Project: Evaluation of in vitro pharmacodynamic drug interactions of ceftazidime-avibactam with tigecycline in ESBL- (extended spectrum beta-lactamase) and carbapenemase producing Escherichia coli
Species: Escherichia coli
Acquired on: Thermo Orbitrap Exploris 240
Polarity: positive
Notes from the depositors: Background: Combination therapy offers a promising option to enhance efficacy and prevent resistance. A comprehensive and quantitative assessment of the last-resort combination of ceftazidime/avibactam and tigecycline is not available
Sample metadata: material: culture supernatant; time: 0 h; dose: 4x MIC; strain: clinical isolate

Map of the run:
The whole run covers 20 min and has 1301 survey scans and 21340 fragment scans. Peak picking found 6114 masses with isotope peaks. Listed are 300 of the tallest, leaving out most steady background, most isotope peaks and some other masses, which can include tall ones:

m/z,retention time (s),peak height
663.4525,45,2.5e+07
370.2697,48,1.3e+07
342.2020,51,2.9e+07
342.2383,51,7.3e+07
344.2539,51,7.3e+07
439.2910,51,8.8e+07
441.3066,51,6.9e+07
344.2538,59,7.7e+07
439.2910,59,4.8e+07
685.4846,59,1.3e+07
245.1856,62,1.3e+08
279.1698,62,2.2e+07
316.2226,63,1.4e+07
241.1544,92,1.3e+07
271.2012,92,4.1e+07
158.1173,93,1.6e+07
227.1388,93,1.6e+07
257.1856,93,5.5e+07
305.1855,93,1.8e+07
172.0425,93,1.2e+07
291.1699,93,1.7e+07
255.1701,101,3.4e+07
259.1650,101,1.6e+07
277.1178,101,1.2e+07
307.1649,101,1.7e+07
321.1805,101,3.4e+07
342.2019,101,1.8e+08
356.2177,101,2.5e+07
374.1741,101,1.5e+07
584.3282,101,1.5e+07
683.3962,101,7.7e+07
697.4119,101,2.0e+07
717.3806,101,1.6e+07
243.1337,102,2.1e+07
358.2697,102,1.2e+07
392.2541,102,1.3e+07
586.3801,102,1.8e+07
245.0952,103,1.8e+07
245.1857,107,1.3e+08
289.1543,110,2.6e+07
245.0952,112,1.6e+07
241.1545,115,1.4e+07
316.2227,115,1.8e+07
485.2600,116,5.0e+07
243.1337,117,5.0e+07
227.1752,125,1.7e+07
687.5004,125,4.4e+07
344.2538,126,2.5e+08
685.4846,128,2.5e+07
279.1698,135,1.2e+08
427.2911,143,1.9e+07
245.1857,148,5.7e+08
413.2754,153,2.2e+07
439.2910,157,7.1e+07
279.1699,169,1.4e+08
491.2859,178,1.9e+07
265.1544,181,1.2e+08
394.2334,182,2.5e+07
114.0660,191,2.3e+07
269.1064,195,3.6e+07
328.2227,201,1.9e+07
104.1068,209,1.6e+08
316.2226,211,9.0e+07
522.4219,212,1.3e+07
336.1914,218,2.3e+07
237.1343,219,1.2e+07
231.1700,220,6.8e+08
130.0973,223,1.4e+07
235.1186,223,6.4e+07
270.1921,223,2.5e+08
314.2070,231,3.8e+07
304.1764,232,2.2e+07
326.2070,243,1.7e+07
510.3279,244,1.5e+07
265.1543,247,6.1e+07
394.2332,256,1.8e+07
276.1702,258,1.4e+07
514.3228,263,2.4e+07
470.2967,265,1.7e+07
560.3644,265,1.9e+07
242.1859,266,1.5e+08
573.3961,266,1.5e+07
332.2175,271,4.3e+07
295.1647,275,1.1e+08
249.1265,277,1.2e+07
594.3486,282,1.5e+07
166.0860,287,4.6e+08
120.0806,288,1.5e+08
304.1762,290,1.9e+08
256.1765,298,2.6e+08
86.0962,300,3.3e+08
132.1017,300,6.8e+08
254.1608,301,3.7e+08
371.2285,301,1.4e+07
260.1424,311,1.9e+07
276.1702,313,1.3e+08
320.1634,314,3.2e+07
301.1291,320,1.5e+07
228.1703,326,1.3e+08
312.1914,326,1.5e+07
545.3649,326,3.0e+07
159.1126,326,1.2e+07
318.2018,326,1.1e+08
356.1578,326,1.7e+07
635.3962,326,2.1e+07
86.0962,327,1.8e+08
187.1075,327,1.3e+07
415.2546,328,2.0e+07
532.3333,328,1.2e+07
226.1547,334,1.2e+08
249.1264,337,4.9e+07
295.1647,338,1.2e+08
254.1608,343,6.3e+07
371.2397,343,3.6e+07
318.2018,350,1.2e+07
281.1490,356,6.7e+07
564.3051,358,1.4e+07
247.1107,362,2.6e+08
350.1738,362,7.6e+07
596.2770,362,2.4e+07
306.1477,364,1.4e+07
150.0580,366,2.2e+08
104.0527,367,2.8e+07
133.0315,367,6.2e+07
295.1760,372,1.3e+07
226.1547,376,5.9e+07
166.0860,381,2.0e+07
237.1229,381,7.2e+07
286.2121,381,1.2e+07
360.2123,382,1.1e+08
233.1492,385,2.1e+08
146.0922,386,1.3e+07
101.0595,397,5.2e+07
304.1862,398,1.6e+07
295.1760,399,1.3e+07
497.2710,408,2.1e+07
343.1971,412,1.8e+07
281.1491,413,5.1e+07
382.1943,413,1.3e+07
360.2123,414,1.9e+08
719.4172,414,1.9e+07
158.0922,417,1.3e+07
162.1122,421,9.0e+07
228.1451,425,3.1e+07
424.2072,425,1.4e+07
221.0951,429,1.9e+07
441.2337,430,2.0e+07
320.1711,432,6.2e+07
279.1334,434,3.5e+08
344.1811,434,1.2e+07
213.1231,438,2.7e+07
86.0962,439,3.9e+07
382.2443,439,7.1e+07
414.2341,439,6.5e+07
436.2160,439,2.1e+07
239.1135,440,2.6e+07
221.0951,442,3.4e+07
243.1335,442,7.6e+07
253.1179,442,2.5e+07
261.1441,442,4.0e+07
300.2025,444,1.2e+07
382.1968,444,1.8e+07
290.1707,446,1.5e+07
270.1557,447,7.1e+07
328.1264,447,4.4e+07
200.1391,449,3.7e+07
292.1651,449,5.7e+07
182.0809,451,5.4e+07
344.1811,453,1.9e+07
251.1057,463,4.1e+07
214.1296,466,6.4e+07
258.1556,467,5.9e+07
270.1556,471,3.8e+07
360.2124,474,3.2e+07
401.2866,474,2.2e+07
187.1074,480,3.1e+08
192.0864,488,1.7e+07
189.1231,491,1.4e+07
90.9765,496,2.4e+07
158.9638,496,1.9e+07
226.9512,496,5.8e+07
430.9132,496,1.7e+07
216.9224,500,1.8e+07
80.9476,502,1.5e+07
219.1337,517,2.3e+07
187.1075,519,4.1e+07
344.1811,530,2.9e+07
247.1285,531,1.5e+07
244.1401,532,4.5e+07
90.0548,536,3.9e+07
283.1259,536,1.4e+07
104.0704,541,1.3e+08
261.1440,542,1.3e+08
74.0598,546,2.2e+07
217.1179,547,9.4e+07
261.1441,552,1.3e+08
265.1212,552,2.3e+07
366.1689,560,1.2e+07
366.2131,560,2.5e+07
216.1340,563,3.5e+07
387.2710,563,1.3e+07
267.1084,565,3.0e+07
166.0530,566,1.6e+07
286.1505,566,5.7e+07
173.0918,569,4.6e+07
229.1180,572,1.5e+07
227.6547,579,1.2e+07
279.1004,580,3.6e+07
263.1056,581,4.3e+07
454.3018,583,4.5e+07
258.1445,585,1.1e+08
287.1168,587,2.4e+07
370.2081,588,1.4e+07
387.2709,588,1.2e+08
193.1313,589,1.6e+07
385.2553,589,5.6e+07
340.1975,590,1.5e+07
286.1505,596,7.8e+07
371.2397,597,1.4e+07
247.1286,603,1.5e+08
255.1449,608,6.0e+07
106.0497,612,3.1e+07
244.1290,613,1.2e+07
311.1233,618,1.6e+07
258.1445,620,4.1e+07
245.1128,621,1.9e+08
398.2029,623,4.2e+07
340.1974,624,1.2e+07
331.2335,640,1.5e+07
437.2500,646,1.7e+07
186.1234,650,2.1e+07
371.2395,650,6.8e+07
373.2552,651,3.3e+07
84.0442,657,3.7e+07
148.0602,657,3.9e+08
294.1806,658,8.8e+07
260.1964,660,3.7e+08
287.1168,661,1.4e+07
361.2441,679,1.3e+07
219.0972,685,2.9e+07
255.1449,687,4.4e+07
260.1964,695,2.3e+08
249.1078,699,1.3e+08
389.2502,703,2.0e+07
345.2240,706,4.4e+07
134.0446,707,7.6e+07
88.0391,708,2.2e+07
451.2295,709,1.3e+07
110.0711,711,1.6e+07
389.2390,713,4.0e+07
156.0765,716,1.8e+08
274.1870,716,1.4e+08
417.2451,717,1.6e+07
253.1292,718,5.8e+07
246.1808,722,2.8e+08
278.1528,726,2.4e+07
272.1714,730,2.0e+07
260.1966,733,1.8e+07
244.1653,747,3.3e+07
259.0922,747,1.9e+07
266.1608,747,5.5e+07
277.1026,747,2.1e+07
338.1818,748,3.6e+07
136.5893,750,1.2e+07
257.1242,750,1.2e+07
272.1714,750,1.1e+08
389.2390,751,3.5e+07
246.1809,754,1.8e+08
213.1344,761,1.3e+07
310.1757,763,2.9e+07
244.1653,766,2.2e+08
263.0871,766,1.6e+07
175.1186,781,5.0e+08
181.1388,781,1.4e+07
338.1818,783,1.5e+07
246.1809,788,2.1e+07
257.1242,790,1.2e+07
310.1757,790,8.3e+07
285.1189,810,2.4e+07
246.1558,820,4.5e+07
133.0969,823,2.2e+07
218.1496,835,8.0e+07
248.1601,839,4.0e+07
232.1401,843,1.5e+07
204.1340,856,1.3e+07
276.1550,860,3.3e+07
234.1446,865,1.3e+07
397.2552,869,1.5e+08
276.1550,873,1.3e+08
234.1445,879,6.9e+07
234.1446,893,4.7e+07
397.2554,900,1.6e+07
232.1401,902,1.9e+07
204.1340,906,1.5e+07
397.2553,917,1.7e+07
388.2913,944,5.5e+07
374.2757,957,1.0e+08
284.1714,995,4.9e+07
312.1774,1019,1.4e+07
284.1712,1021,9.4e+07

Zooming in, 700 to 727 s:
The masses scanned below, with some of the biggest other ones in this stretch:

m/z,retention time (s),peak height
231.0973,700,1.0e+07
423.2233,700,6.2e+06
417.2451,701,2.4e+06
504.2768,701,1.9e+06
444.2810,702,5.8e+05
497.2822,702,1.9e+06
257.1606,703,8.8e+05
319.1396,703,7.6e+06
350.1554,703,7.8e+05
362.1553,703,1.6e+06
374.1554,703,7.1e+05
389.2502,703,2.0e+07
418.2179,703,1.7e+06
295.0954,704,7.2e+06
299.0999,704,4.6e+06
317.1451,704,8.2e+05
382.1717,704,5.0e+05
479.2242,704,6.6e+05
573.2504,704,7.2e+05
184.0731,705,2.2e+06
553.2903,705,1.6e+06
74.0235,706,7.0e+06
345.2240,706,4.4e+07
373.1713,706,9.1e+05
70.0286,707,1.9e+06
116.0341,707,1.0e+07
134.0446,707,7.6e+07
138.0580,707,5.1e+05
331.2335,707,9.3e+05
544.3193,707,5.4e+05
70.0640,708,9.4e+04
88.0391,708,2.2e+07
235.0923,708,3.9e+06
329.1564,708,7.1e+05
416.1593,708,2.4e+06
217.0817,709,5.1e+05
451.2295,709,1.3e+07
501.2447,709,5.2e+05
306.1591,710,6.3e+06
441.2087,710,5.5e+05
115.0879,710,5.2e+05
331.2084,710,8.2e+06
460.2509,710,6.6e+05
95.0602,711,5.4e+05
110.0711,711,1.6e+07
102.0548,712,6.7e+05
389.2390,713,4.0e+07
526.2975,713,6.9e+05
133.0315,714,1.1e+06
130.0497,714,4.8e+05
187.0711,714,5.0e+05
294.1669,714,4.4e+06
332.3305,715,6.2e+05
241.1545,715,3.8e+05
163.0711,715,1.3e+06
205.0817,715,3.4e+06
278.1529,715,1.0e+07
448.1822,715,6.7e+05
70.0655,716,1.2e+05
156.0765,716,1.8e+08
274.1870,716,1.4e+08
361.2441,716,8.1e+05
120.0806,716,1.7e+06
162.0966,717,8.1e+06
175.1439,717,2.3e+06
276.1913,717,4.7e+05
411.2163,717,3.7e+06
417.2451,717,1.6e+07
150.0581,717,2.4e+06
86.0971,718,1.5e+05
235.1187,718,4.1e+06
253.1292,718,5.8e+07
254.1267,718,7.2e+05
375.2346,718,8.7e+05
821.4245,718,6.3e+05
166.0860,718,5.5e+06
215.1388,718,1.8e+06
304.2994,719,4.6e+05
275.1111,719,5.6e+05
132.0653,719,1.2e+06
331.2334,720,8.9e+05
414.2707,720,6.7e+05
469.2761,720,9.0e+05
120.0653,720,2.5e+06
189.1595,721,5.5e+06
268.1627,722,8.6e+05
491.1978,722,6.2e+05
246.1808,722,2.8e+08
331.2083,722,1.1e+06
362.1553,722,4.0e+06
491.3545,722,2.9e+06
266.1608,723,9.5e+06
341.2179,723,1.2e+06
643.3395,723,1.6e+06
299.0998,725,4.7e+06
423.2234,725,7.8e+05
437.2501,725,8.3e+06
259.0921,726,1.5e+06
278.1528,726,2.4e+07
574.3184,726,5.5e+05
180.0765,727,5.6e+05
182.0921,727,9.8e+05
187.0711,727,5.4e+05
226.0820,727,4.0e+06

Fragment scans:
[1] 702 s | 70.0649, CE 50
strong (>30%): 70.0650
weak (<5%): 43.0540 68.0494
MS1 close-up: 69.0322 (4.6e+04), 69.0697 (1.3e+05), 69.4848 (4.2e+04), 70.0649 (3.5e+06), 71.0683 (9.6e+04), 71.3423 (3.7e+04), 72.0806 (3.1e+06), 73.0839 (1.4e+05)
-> Composition C4H8N+; not identified further. Possibly formed in the source. (p = 0.99).
Assigned peaks:
- 43.0540 C3H7+ loss of HCN
- 70.0650 precursor

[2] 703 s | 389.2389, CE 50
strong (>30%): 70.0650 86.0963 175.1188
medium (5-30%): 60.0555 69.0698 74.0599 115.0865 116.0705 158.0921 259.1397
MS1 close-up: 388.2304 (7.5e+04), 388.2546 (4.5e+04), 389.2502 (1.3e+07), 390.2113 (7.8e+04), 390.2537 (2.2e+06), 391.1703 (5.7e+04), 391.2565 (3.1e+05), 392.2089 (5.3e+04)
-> C17H33N4O6+; most likely C17H32N4O6 as [M+H]+. No structure assigned. (p = 0.93) Likely class: Polypeptides. This scan alone may not settle the call. The spectrum may be mixed.
Assigned peaks:
- 69.0698 C5H9+
- 70.0650 C4H8N+
- 74.0599 C3H8NO+
- 86.0963 C5H12N+
- 115.0865 C5H11N2O+
- 116.0705 C5H10NO2+
- 158.0921 C6H12N3O2+
- 175.1188 C6H15N4O2+
- 259.1397 C10H19N4O4+ loss of C7H14O2
Candidates for C17H32N4O6 [M+H]+, with the chance of each:
- Lys-Ile-Glu, CCC(C)C(NC(=O)C(N)CCCCN)C(=O)NC(CCC(=O)O)C(=O)O: 0.27
- Lys-Leu-Glu, CC(C)CC(NC(=O)C(N)CCCCN)C(=O)NC(CCC(=O)O)C(=O)O: 0.10
- other: 0.63

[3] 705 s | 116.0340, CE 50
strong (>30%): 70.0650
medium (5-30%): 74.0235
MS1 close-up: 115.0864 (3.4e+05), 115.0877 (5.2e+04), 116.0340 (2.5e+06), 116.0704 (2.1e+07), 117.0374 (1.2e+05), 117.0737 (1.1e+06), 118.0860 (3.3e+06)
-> Composition C4H6NO3+; not identified further. Another ion of the same compound would help confirm this. Much of the strong signal is not assigned to this ion. The spectrum may be mixed.

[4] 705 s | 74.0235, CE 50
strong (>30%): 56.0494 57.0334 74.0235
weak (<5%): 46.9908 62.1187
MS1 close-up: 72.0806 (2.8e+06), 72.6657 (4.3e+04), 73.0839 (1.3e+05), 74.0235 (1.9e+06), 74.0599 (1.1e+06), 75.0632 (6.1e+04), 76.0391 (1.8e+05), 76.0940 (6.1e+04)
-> Composition C2H4NO2+; not identified further. Possibly formed in the source.

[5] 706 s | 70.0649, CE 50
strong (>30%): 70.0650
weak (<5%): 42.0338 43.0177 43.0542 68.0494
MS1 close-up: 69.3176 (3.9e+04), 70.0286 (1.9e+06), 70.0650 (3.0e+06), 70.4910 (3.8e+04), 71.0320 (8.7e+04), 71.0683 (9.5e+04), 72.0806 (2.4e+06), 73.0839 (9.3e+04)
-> C4H8N+; most likely C4H7N as [M+H]+. No structure assigned.

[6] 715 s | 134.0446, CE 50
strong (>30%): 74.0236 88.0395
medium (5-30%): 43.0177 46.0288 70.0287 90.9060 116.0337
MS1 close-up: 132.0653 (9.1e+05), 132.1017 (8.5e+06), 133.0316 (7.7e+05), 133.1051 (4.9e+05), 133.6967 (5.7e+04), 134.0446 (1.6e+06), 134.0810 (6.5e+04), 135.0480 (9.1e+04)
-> [M+H]+ of Aspartic acid (C4H7NO4); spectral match. NC(CC(=O)O)C(=O)O.
Assigned peaks:
- 43.0177 C2H3O+ loss of C2H5NO3
- 46.0288 CH4NO+ loss of C3H4O3
- 70.0287 C3H4NO+ loss of CH2O2 + H2O
- 74.0236 C2H4NO2+ loss of C2H4O2
- 88.0395 C3H6NO2+ loss of CH2O2
- 116.0337 C4H6NO3+ loss of H2O

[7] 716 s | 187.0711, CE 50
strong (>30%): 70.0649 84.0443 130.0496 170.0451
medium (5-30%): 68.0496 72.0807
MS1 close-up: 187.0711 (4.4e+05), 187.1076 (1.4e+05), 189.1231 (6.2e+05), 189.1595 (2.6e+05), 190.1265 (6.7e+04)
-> Composition C7H11N2O4+; not identified further. (p = 0.99). Likely class: Carboxylic acids and derivatives.
Assigned peaks:
- 68.0496 C4H6N+ loss of C3H5NO4
- 70.0649 C4H8N+ loss of C3H3NO4
- 72.0807 C4H10N+ loss of C3HNO4
- 84.0443 C4H6NO+ loss of C3H5NO3
- 130.0496 C5H8NO3+ loss of C2H3NO
- 170.0451 C7H8NO4+ loss of NH3
Candidates, with the chance of each:
- glycyl-glutamate, NCC(=O)NC(CCC(=O)O)C(=O)O as [M+H-H2O]+: 0.13
- NCC(=O)N1C(=O)CCC1C(=O)O as [M+H]+ (in silico): 0.13
- other: 0.74

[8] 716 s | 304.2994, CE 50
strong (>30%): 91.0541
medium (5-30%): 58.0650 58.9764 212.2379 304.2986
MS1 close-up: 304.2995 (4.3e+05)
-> [M]+ of C21H38N: Benzododecinium, CCCCCCCCCCCC[N+](C)(C)Cc1ccccc1, or an isomer much like it. (p = 0.97).
Assigned peaks:
- 58.0650 C3H8N+
- 91.0541 C7H7+
- 212.2379 C14H30N+ loss of C7H8
- 304.2986 precursor

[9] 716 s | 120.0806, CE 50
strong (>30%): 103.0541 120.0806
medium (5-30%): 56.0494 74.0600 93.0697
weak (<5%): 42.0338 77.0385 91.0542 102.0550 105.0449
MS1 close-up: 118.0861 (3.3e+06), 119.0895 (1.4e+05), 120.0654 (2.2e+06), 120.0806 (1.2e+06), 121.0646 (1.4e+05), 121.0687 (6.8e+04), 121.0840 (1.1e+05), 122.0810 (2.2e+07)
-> Composition C8H10N+; not identified further. Possibly formed in the source. (p = 1.00).
Assigned peaks:
- 56.0494 C3H6N+ loss of C5H4
- 77.0385 C6H5+ loss of C2H5N
- 91.0542 C7H7+ loss of CH3N
- 93.0697 C7H9+ loss of HCN
- 103.0541 C8H7+ loss of NH3
- 120.0806 precursor

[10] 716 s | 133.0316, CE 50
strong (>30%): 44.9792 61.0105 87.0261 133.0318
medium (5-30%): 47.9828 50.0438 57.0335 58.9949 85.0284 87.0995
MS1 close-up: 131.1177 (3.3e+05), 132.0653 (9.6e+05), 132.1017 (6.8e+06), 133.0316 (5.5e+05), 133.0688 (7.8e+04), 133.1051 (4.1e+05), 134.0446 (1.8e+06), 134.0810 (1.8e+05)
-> Composition C5H9O2S+; not identified further. (p = 1.00).
Assigned peaks:
- 44.9792 CHS+ loss of C4H8O2
- 57.0335 C3H5O+ loss of C2H4OS
- 58.9949 C2H3S+ loss of C3H6O2
- 61.0105 C2H5S+ loss of C3H4O2
- 85.0284 C4H5O2+ loss of CH4S
- 87.0261 C4H7S+ loss of CH2O2
- 133.0318 precursor

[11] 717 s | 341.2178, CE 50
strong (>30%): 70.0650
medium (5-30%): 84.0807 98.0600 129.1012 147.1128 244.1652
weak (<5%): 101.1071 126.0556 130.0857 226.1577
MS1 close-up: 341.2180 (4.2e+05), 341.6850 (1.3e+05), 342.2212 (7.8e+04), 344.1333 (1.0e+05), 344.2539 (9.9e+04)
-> [M+H]+, C16H28N4O4, NCCCCC(NC(=O)C1CCCN1C(=O)C1CCCN1)C(=O)O, prolylprolyllysine [level 2].
Assigned peaks:
- 70.0650 C4H8N+ pyrrolinium (proline/pyrrolidine immonium)
- 84.0807 C5H10N+
- 98.0600 C5H8NO+ (piece *C(=O)C1CCCN1)
- 101.1071 C5H13N2+
- 126.0556 C6H8NO2+
- 129.1012 C6H13N2O+
- 130.0857 C6H12NO2+ (piece *C(CCCCN)C(=O)O)
- 147.1128 C6H15N2O2+ (piece *NC(CCCCN)C(=O)O)
- 244.1652 C11H22N3O3+ (piece *N1CCCC1C(=O)NC(CCCCN)C(=O)O)

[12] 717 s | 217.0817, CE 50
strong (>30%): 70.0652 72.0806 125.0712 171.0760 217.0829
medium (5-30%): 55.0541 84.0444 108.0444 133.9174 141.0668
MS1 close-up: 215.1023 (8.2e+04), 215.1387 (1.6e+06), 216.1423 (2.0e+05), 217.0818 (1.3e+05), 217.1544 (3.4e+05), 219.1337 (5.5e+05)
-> Composition C8H13N2O5+; not identified further. Possibly formed in the source. (p = 0.99).
Assigned peaks:
- 55.0541 C4H7+ loss of C4H6N2O5
- 70.0652 C4H8N+ loss of C4H5NO5
- 72.0806 C4H10N+ loss of C4H3NO5
- 84.0444 C4H6NO+ loss of C4H7NO4
- 108.0444 C6H6NO+ loss of C2H7NO4
- 125.0712 C6H9N2O+ loss of C2H4O4
- 171.0760 C7H11N2O3+ loss of CH2O2
- 217.0829 precursor

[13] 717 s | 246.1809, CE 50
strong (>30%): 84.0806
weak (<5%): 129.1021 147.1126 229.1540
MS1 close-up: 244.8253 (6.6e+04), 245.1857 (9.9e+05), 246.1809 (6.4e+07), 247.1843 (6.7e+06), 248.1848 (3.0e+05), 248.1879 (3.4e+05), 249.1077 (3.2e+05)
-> C11H24N3O3+; most likely C11H23N3O3 as [M+H]+. No structure assigned. (p = 1.00).
Assigned peaks:
- 84.0806 C5H10N+ loss of C6H14N2O3
- 129.1021 C6H13N2O+ loss of C5H11NO2

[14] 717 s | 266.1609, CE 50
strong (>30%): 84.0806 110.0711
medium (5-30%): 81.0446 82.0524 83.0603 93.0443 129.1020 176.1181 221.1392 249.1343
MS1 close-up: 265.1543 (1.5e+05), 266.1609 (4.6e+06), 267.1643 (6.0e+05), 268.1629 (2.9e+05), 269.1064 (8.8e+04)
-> Composition C12H20N5O2+; not identified further. (p = 0.95).
Assigned peaks:
- 81.0446 C4H5N2+ loss of C8H15N3O2
- 83.0603 C4H7N2+ loss of C8H13N3O2
- 84.0806 C5H10N+ loss of C7H10N4O2
- 93.0443 C5H5N2+ loss of C7H15N3O2
- 110.0711 C5H8N3+ loss of C7H12N2O2
- 129.1020 C6H13N2O+ loss of C6H7N3O
- 176.1181 C10H14N3+ loss of C2H6N2O2
- 249.1343 C12H17N4O2+ loss of NH3

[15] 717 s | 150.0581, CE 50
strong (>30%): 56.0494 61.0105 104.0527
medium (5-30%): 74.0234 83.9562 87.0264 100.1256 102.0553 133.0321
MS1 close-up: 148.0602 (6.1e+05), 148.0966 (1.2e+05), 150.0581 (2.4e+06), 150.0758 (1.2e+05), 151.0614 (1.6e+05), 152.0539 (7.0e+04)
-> Neutral formula C5H11NO2S ([M+H]+); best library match Methionine, SMILES CSCCC(N)C(=O)O.
Assigned peaks:
- 56.0494 C3H6N+ loss of C2H6O2S
- 61.0105 C2H5S+ loss of C3H7NO2
- 74.0234 C2H4NO2+ loss of C3H8S
- 87.0264 C4H7S+ loss of CH5NO2
- 102.0553 C4H8NO2+ loss of CH4S
- 104.0527 C4H10NS+ loss of CH2O2
- 133.0321 C5H9O2S+ loss of NH3

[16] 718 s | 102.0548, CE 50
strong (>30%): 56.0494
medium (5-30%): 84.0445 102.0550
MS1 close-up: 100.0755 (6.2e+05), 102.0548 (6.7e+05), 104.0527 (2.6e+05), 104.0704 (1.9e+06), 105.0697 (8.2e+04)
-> Composition C4H8NO2+; not identified further. Possibly formed in the source. (p = 1.00).
Assigned peaks:
- 56.0494 C3H6N+ loss of CH2O2
- 84.0445 C4H6NO+ loss of H2O
- 102.0550 precursor

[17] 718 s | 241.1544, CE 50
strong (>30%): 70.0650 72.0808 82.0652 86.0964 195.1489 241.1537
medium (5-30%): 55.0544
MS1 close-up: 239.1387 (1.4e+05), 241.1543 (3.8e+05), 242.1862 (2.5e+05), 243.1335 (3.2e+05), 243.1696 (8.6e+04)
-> Composition C12H21N2O3+; not identified further. (p = 1.00). Likely class: Carboxylic acids and derivatives.
Assigned peaks:
- 55.0544 C4H7+ loss of C8H14N2O3
- 70.0650 C4H8N+ loss of C8H13NO3
- 72.0808 C4H10N+ loss of C8H11NO3
- 82.0652 C5H8N+ loss of C7H13NO3
- 86.0964 C5H12N+ loss of C7H9NO3
- 195.1489 C11H19N2O+ loss of CH2O2
- 241.1537 precursor

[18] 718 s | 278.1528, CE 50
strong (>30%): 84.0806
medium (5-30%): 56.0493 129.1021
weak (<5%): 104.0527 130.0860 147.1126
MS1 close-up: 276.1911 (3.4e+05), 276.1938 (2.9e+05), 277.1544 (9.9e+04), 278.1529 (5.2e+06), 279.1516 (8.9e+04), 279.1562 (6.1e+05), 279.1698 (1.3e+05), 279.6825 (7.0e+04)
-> [M+H]+ of C11H23N3O3S; a weak lead is Lys-Met, CSCCC(NC(=O)C(N)CCCCN)C(=O)O or something close to it. (p = 0.52).
Assigned peaks:
- 56.0493 C3H6N+
- 84.0806 C5H10N+ loss of C6H14N2O3S
- 129.1021 C6H13N2O+ loss of C5H11NO2S
Candidates for C11H23N3O3S [M+H]+, with the chance of each:
- Lys-Met, CSCCC(NC(=O)C(N)CCCCN)C(=O)O: 0.43
- methionyllysine, CSCCC(N)C(=O)NC(CCCCN)C(=O)O: 0.05
- other: 0.52

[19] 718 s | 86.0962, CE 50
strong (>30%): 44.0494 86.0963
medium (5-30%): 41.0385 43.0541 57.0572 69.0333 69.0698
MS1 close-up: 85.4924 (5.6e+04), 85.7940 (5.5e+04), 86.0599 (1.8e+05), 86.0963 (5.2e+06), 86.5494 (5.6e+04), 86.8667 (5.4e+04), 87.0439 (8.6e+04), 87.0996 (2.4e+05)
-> Composition C5H12N+; not identified further. Possibly formed in the source. (p = 1.00).
Assigned peaks:
- 41.0385 C3H5+ loss of C2H7N
- 43.0541 C3H7+ loss of C2H5N
- 44.0494 C2H6N+ loss of C3H6
- 69.0698 C5H9+ loss of NH3
- 86.0963 precursor

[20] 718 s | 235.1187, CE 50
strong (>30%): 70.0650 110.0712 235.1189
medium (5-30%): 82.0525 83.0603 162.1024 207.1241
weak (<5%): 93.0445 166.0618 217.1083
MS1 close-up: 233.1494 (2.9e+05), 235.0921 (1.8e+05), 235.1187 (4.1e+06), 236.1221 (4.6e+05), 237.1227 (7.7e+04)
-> C11H14N4O2, seen as [M+H]+. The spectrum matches Cyclo(his-pro), O=C1NC(Cc2cnc[nH]2)C(=O)N2CCCC12 (MSI level 2).
Assigned peaks:
- 70.0650 C4H8N+ loss of C7H7N3O2
- 83.0603 C4H7N2+ loss of C7H8N2O2
- 93.0445 C5H5N2+ loss of C6H10N2O2
- 110.0712 C5H8N3+ loss of C6H7NO2
- 162.1024 C9H12N3+ loss of C2H3NO2
- 166.0618 C7H8N3O2+ loss of C4H7N
- 207.1241 C10H15N4O+ loss of CO
- 217.1083 C11H13N4O+ loss of H2O
- 235.1189 precursor

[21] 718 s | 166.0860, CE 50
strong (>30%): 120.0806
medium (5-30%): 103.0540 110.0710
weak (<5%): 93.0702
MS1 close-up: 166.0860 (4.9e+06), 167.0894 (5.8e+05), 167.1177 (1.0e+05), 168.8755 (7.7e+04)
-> C9H12NO2+; most likely C9H11NO2 as [M+H]+. No structure assigned. (p = 1.00).
Assigned peaks:
- 103.0540 C8H7+ loss of CH5NO2
- 120.0806 C8H10N+ loss of CH2O2
Candidates for C9H11NO2 [M+H]+, with the chance of each:
- Phenylalanine, NC(Cc1ccccc1)C(=O)O: 0.37
- other: 0.63

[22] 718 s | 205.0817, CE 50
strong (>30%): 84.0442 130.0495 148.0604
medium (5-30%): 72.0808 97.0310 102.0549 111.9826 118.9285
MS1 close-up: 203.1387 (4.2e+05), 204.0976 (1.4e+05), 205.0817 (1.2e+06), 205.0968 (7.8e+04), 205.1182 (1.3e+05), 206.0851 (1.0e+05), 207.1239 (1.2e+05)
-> [M+H]+ of C7H12N2O5; a weak lead is glycyl-glutamate, NCC(=O)NC(CCC(=O)O)C(=O)O or something close to it. (p = 0.66).
Assigned peaks:
- 72.0808 C4H10N+ loss of C3H3NO5
- 84.0442 C4H6NO+ loss of C3H7NO4
- 102.0549 C4H8NO2+ loss of C3H5NO3
- 130.0495 C5H8NO3+ loss of C2H5NO2
- 148.0604 C5H10NO4+ loss of C2H3NO

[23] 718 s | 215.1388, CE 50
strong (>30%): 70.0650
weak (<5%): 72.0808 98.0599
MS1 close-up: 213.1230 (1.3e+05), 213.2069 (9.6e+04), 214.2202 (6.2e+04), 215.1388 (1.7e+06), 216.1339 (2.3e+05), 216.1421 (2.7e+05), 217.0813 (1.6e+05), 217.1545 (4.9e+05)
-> Composition C10H19N2O3+; not identified further. (p = 1.00). Likely class: Carboxylic acids and derivatives. Possibly formed in the source.
Assigned peaks:
- 70.0650 C4H8N+ loss of C6H11NO3

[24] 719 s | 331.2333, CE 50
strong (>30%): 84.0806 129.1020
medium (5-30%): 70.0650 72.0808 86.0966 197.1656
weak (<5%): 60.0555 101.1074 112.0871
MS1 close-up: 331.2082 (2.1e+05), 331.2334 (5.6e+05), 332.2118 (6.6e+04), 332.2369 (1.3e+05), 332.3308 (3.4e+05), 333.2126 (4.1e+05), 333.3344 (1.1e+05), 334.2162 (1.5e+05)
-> C15H31N4O4+; most likely C15H30N4O4 as [M+H]+. No structure assigned. (p = 1.00).
Assigned peaks:
- 70.0650 C4H8N+
- 72.0808 C4H10N+
- 84.0806 C5H10N+
- 86.0966 C5H12N+
- 112.0871 C5H10N3+
- 129.1020 C6H13N2O+
- 197.1656 C11H21N2O+ loss of C4H10N2O3
Candidates for C15H30N4O4 [M+H]+, with the chance of each:
- Lys-Ile-Ala, CCC(C)C(NC(=O)C(N)CCCCN)C(=O)NC(C)C(=O)O: 0.18
- Lys-Leu-Ala, CC(C)CC(NC(=O)C(N)CCCCN)C(=O)NC(C)C(=O)O: 0.04
- other: 0.78

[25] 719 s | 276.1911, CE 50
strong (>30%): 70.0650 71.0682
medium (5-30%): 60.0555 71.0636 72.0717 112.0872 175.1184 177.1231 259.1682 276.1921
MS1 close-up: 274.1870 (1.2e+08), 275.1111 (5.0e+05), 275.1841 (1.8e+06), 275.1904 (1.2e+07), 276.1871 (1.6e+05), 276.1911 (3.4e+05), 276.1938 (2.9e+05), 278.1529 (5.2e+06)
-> Fragments with one fitting formula: 112.0872 C5H10N3+, 70.0650 C4H8N+. No formula scored well. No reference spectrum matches. The spectrum may be mixed.

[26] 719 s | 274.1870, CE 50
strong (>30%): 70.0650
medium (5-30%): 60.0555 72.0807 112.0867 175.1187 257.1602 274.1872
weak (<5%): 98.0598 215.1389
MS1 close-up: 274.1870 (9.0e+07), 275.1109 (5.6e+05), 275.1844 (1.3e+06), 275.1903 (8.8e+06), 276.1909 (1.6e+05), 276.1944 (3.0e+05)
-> Composition C11H24N5O3+; not identified further. (p = 1.00).
Assigned peaks:
- 70.0650 C4H8N+
- 72.0807 C4H10N+
- 112.0867 C5H10N3+ loss of C6H14N2O3
- 175.1187 C6H15N4O2+ loss of C5H9NO
- 215.1389 C10H19N2O3+ loss of CH5N3
- 257.1602 C11H21N4O3+ loss of NH3
- 274.1872 precursor

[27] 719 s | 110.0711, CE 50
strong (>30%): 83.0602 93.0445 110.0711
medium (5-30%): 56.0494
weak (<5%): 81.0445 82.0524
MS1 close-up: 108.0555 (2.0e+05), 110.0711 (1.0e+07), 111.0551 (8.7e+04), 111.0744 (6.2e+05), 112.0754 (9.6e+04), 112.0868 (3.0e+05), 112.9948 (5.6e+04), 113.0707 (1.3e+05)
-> Composition C5H8N3+; not identified further. Possibly formed in the source. (p = 1.00).
Assigned peaks:
- 56.0494 C3H6N+ loss of C2H2N2
- 81.0445 C4H5N2+ loss of CH3N
- 83.0602 C4H7N2+ loss of HCN
- 93.0445 C5H5N2+ loss of NH3
- 110.0711 precursor

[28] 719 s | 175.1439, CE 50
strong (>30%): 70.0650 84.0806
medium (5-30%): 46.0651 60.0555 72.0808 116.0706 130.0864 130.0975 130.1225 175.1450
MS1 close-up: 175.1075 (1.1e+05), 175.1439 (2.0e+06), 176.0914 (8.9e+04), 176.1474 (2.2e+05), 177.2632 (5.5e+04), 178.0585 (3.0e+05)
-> C8H18N2O2, [M+H]+: N6,N6-Dimethyllysine or an isomer (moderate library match). CN(C)CCCCC(N)C(=O)O.
Assigned peaks:
- 46.0651 C2H8N+ loss of C6H11NO2
- 84.0806 C5H10N+ loss of C3H9NO2
- 130.0864 C6H12NO2+ loss of C2H7N
- 130.1225 C7H16NO+ loss of CH3NO
- 175.1450 precursor

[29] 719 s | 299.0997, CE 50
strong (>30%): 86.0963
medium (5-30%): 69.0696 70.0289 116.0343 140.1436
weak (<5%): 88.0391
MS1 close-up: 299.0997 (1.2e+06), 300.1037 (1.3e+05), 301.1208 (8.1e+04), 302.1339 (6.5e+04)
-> C9H20N2O7P+; most likely C9H19N2O7P as [M+H]+. No structure assigned. (p = 0.99).
Assigned peaks:
- 69.0696 C5H9+
- 70.0289 C3H4NO+
- 86.0963 C5H12N+
- 88.0391 C3H6NO2+
- 116.0343 C4H6NO3+ loss of C5H14NO4P
- 140.1436 C9H18N+ loss of H2NO7P
Candidates for C9H19N2O7P [M+H]+, with the chance of each:
- CCC(C)C(N)C(=O)NC(COP(=O)(O)O)C(=O)O (in silico): 0.19
- CC(C)CC(N)C(=O)NC(COP(=O)(O)O)C(=O)O (in silico): 0.04
- other: 0.77

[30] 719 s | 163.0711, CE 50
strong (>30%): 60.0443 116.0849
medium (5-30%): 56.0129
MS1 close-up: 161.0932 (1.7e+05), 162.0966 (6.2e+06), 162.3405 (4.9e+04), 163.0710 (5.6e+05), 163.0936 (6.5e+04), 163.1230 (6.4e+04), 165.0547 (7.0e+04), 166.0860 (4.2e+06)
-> C5H11N2O4+; most likely C5H10N2O4 as [M+H]+. No structure assigned. (p = 0.84).
Assigned peaks:
- 56.0129 C2H2NO+ loss of C3H9NO3
- 60.0443 C2H6NO+ loss of C3H5NO3
Candidates for C5H10N2O4 [M+H]+, with the chance of each:
- Glycyl-serine, NCC(=O)NC(CO)C(=O)O: 0.32
- Serylglycine, NC(CO)C(=O)NCC(=O)O: 0.04
- other: 0.64

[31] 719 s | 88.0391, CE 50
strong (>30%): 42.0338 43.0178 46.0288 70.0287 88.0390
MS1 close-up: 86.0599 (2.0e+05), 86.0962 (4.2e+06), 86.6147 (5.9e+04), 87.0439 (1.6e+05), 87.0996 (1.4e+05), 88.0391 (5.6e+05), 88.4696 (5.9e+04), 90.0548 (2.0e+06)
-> Comes out with scan 6, which has this ion among its fragments, so it may be a piece broken off in the ion source. From this scan alone: C3H6NO2+; most likely C3H5NO2 as [M+H]+. No structure assigned. (p = 0.88).
Assigned peaks:
- 42.0338 C2H4N+ loss of CH2O2
- 43.0178 C2H3O+ loss of CH3NO
- 46.0288 CH4NO+ loss of C2H2O
- 70.0287 C3H4NO+ loss of H2O
- 88.0390 precursor
Candidates for C3H5NO2 [M+H]+, with the chance of each:
- 1-hydroxyiminopropan-2-one, CC(=O)C=NO: 0.04
- 4-aminooxetan-2-one, NC1CC(=O)O1: 0.04
- Pyruvamide, CC(=O)C(N)=O: 0.04
- other: 0.88

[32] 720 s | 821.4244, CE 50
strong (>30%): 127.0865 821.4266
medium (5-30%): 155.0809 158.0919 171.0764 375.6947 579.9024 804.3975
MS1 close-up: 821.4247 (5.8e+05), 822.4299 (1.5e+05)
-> Losses from the precursor: NH3 to 804.3975. Fragments with one fitting formula: 171.0764 C7H11N2O3+, 158.0919 C6H12N3O2+, 155.0809 C7H11N2O2+, 127.0865 C6H11N2O+. No formula scored well. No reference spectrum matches.

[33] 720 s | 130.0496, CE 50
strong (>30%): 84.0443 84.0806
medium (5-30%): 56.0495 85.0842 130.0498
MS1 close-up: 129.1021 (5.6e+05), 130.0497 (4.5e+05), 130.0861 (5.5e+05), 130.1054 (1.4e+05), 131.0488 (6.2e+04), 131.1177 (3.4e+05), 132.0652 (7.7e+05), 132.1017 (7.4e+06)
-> Composition C5H8NO3+; not identified further. Possibly formed in the source. Much of the strong signal is not assigned to this ion. The spectrum may be mixed.

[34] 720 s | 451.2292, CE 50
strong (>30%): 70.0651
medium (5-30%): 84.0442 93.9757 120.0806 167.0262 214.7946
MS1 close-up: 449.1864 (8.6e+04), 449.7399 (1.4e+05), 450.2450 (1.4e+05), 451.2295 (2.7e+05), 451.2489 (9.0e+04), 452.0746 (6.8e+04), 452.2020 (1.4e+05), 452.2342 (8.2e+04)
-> [M+H]+ of C20H30N6O6; a weak lead is Arg-Glu-Phe, NC(N)=NCCCC(N)C(=O)NC(CCC(=O)O)C(=O)NC(Cc1ccccc1)C(=O)O or something close to it. This scan alone may not settle the call. (p = 0.58).
Assigned peaks:
- 70.0651 C4H8N+
- 84.0442 C4H6NO+
- 120.0806 C8H10N+

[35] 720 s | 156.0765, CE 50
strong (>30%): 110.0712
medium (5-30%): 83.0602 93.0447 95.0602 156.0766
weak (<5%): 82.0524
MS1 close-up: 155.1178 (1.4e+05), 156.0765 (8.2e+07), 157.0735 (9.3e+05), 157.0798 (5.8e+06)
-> [M+H]+ of histidine (C6H9N3O2); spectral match. NC(Cc1cnc[nH]1)C(=O)O.
Assigned peaks:
- 83.0602 C4H7N2+ (piece *Cc1cnc[nH]1)
- 93.0447 C5H5N2+ loss of CH5NO2
- 95.0602 C5H7N2+ loss of CH3NO2
- 110.0712 C5H8N3+ histidine immonium
- 156.0766 precursor

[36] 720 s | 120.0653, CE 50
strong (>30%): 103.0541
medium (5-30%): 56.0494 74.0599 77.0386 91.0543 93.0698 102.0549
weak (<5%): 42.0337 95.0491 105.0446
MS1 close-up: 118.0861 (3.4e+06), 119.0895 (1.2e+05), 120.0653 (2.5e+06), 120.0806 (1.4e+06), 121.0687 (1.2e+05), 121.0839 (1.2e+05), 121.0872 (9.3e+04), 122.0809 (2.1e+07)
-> Composition C4H10NO3+; not identified further.

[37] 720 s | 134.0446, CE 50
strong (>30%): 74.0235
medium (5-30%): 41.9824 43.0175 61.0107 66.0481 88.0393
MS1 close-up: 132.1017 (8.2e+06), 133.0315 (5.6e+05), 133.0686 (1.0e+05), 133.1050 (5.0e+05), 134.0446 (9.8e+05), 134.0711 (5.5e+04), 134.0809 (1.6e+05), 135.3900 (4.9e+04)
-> Composition C4H8NO4+; not identified further. Possibly formed in the source. (p = 1.00).
Assigned peaks:
- 43.0175 C2H3O+ loss of C2H5NO3
- 74.0235 C2H4NO2+ loss of C2H4O2
- 88.0393 C3H6NO2+ loss of CH2O2

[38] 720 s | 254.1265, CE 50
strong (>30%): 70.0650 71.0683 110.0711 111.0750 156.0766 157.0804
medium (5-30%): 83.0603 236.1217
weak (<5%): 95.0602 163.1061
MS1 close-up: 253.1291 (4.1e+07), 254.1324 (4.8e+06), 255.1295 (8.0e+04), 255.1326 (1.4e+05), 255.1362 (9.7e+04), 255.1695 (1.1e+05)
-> Fragments with one fitting formula: 156.0766 C6H10N3O2+, 110.0711 C5H8N3+, 83.0603 C4H7N2+, 70.0650 C4H8N+. No formula scored well. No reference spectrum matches. The spectrum may be mixed.

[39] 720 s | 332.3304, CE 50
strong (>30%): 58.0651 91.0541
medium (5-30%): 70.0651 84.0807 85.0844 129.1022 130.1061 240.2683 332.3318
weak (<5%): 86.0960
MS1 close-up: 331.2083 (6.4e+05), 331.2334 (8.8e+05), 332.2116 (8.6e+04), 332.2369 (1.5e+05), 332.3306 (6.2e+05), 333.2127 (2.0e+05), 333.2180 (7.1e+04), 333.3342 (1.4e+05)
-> [M]+ of C23H42N: Benzyl-dimethyl-tetradecylammonium, CCCCCCCCCCCCCC[N+](C)(C)Cc1ccccc1, or an isomer much like it. (p = 0.96).
Assigned peaks:
- 58.0651 C3H8N+
- 70.0651 C4H8N+
- 84.0807 C5H10N+
- 86.0960 C5H12N+
- 91.0541 C7H7+
- 240.2683 C16H34N+ loss of C7H8
- 332.3318 precursor

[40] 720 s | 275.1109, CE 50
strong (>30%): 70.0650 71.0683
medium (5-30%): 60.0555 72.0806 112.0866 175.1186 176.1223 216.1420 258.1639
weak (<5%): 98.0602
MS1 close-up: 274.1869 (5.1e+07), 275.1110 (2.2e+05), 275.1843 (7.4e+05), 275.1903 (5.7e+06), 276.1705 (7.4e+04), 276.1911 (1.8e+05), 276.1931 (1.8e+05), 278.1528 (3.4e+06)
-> C11H16N4NaO3+; most likely C11H16N4O3 as [M+Na]+. No structure assigned. Another ion of the same compound would help confirm this. (p = 0.93).
Assigned peaks:
- 70.0650 C4H8N+
- 72.0806 C4H10N+
- 112.0866 C5H10N3+ loss of C6H6NNaO3

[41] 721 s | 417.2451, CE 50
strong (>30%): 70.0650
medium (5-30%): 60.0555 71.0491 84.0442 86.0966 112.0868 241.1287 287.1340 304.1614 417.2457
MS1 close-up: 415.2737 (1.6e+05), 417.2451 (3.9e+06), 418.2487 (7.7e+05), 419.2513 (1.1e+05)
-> [M+H]+ of C17H32N6O6; a weak lead is Arg-Glu-Ile, CCC(C)C(NC(=O)C(CCC(=O)O)NC(=O)C(N)CCCN=C(N)N)C(=O)O or something close to it. (p = 0.52).
Assigned peaks:
- 70.0650 C4H8N+
- 71.0491 C4H7O+
- 84.0442 C4H6NO+
- 86.0966 C5H12N+
- 112.0868 C5H10N3+
- 241.1287 C10H17N4O3+ loss of C7H16N2O3
- 287.1340 C11H19N4O5+ loss of C6H14N2O
- 304.1614 C11H22N5O5+ loss of C6H11NO
- 417.2457 precursor
Candidates for C17H32N6O6 [M+H]+, with the chance of each:
- Arg-Glu-Ile, CCC(C)C(NC(=O)C(CCC(=O)O)NC(=O)C(N)CCCN=C(N)N)C(=O)O: 0.18
- Arg-Glu-Leu, CC(C)CC(NC(=O)C(CCC(=O)O)NC(=O)C(N)CCCN=C(N)N)C(=O)O: 0.11
- other: 0.71

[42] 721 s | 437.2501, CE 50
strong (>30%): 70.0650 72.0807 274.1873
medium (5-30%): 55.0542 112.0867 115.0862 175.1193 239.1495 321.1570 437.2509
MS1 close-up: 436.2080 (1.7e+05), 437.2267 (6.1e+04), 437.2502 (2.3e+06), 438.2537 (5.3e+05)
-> [M+H]+ of C20H32N6O5; a weak lead is Val-Arg-Tyr, CC(C)C(N)C(=O)NC(CCCN=C(N)N)C(=O)NC(Cc1ccc(O)cc1)C(=O)O or something close to it. (p = 0.52). Likely class: Polypeptides.
Assigned peaks:
- 55.0542 C4H7+
- 70.0650 C4H8N+
- 72.0807 C4H10N+
- 112.0867 C5H10N3+
- 115.0862 C5H11N2O+
- 175.1193 C6H15N4O2+
- 239.1495 C11H19N4O2+ loss of C9H14N2O3
- 274.1873 C11H24N5O3+ loss of C9H9NO2
- 321.1570 C17H23NO5+•
- 437.2509 precursor
Candidates for C20H32N6O5 [M+H]+, with the chance of each:
- Val-Arg-Tyr, CC(C)C(N)C(=O)NC(CCCN=C(N)N)C(=O)NC(Cc1ccc(O)cc1)C(=O)O: 0.29
- other: 0.71

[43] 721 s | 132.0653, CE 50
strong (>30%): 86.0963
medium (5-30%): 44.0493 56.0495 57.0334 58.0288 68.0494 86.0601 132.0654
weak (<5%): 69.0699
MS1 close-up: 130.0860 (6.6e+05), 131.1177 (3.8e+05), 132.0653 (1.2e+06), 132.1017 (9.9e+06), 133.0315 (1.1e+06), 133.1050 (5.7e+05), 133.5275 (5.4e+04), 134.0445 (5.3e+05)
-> Composition C5H10NO3+; not identified further. Much of the strong signal is not assigned to this ion. The spectrum may be mixed.

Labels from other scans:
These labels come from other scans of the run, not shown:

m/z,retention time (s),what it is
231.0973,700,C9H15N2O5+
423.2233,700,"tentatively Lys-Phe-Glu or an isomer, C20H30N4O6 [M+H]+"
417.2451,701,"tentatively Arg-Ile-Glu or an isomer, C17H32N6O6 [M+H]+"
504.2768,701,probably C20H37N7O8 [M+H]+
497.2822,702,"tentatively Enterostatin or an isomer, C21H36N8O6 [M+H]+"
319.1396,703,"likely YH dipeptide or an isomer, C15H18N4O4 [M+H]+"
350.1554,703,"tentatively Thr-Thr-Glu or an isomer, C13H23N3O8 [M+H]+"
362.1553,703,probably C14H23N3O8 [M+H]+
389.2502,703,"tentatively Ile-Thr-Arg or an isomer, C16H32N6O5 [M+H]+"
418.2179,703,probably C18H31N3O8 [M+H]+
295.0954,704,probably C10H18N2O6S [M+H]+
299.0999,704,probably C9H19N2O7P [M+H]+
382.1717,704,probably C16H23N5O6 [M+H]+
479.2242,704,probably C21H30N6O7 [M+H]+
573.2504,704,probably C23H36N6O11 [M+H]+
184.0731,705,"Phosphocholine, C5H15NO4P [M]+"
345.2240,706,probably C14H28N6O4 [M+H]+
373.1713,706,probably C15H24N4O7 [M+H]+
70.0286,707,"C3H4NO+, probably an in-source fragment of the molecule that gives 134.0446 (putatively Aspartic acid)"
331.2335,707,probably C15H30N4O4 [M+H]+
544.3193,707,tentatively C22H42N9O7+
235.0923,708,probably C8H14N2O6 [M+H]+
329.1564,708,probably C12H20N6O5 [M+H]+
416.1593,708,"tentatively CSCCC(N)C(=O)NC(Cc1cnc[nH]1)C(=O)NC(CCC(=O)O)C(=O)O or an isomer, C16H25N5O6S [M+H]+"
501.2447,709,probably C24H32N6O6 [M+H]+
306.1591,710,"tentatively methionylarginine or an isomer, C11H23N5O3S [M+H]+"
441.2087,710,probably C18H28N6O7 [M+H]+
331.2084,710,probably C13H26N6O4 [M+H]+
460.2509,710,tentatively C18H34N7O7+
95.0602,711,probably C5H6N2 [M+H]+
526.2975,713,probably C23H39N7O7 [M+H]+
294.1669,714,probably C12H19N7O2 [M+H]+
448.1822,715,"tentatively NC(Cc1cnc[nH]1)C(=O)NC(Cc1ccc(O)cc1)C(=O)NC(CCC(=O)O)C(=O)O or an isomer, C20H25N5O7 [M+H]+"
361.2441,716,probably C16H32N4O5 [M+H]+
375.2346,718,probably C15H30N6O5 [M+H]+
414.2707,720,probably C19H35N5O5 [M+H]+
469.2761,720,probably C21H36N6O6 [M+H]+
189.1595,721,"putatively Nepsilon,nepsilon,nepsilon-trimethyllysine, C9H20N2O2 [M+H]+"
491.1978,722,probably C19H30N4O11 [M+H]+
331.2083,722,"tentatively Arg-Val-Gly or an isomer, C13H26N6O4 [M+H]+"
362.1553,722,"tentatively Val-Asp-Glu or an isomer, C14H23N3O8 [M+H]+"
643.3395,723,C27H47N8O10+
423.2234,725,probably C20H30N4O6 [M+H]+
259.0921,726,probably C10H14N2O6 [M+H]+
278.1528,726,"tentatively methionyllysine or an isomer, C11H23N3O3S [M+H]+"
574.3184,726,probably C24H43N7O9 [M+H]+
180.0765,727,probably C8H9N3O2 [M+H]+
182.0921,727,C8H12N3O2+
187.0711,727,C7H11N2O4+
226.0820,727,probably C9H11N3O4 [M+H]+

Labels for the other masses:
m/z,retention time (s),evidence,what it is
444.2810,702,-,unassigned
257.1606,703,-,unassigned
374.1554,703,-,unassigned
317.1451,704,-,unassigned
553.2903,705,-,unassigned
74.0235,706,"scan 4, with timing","C2H4NO2+, probably an in-source fragment of the molecule that gives 134.0446 (putatively Aspartic acid)"
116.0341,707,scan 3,probably C4H6NO3+ (the spectrum may be mixed)
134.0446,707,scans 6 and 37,"putatively Aspartic acid, C4H7NO4 [M+H]+"
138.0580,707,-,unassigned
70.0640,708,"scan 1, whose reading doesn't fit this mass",unassigned
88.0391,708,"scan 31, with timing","C3H6NO2+, probably an in-source fragment of the molecule that gives 134.0446 (putatively Aspartic acid)"
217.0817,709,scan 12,C8H13N2O5+
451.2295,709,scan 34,"tentatively Arg-Glu-Phe or an isomer, C20H30N6O6 [M+H]+"
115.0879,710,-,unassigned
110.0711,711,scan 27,C5H8N3+
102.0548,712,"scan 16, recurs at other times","C4H8NO2+ (perhaps background, or a peak's tail)"
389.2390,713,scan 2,probably C17H32N4O6 [M+H]+ (the spectrum may be mixed)
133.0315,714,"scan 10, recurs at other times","C5H9O2S+ (perhaps background, or a peak's tail)"
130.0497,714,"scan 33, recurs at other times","probably C5H8NO3+ (the spectrum may be mixed) (perhaps background, or a peak's tail)"
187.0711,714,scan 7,C7H11N2O4+
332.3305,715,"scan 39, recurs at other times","Benzyl-dimethyl-tetradecylammonium or an isomer, C23H42N [M]+, usually a lab contaminant (perhaps background, or a peak's tail)"
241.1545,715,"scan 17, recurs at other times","C12H21N2O3+ (perhaps background, or a peak's tail)"
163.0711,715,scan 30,probably C5H10N2O4 [M+H]+
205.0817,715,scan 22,"tentatively glycyl-glutamate or an isomer, C7H12N2O5 [M+H]+"
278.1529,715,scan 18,"tentatively Lys-Met or an isomer, C11H23N3O3S [M+H]+"
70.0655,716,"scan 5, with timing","C4H8N+, probably an in-source fragment of the molecule that gives 235.1187 (putatively Cyclo(his-pro))"
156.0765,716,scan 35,"putatively histidine, C6H9N3O2 [M+H]+"
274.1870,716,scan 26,C11H24N5O3+
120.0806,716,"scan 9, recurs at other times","C8H10N+ (perhaps background, or a peak's tail)"
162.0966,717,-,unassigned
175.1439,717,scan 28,"tentatively N6,N6-Dimethyllysine or an isomer, C8H18N2O2 [M+H]+"
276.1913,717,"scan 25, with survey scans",probably an isotope peak of 274.1870
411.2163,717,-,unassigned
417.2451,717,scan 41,"tentatively Arg-Glu-Ile or an isomer, C17H32N6O6 [M+H]+"
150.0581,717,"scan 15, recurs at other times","putatively Methionine, C5H11NO2S [M+H]+ (perhaps background, or a peak's tail)"
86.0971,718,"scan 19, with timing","C5H12N+, probably an in-source fragment of the molecule that gives 331.2334 (C15H30N4O4)"
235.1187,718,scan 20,"putatively Cyclo(his-pro), C11H14N4O2 [M+H]+"
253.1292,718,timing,probably [M+H]+ of the molecule that gives 275.1111 (C11H16N4O3)
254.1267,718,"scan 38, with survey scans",probably an isotope peak of 253.1292
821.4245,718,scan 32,unassigned
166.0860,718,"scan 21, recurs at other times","probably C9H11NO2 [M+H]+ (perhaps background, or a peak's tail)"
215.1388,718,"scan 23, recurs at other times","C10H19N2O3+ (perhaps background, or a peak's tail)"
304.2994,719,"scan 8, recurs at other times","Benzododecinium or an isomer, C21H38N [M]+, usually a lab contaminant (perhaps background, or a peak's tail)"
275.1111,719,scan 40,probably C11H16N4O3 [M+Na]+
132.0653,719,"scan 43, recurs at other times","probably C5H10NO3+ (the spectrum may be mixed) (perhaps background, or a peak's tail)"
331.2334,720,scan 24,probably C15H30N4O4 [M+H]+
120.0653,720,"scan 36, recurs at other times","probably C4H10NO3+ (perhaps background, or a peak's tail)"
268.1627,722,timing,probably [M+Na]+ of the molecule that gives 246.1808 (C11H23N3O3)
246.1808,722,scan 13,probably C11H23N3O3 [M+H]+
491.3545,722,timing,probably [2M+H]+ of the molecule that gives 246.1808 (C11H23N3O3)
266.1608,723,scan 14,C12H20N5O2+
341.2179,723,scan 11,"putatively prolylprolyllysine, C16H28N4O4 [M+H]+"
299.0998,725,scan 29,probably C9H19N2O7P [M+H]+
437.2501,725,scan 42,"tentatively Val-Arg-Tyr or an isomer, C20H32N6O5 [M+H]+"

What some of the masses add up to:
- At 707 s, 4 masses probably come from one molecule, putatively Aspartic acid (C4H7NO4): 134.0446 [M+H]+, 70.0286 fragment, 74.0235 fragment and 88.0391 fragment.
- At 718 s, 2 masses probably come from one molecule, putatively Cyclo(his-pro) (C11H14N4O2): 235.1187 [M+H]+ and 70.0655 fragment.
- At 719 s, 2 masses probably come from one molecule, C11H16N4O3: 275.1111 [M+Na]+ and 253.1292 [M+H]+.
- At 720 s, 2 masses probably come from one molecule, C15H30N4O4: 331.2334 [M+H]+ and 86.0971 fragment.
- At 722 s, 3 masses probably come from one molecule, C11H23N3O3: 246.1808 [M+H]+, 268.1627 [M+Na]+ and 491.3545 [2M+H]+.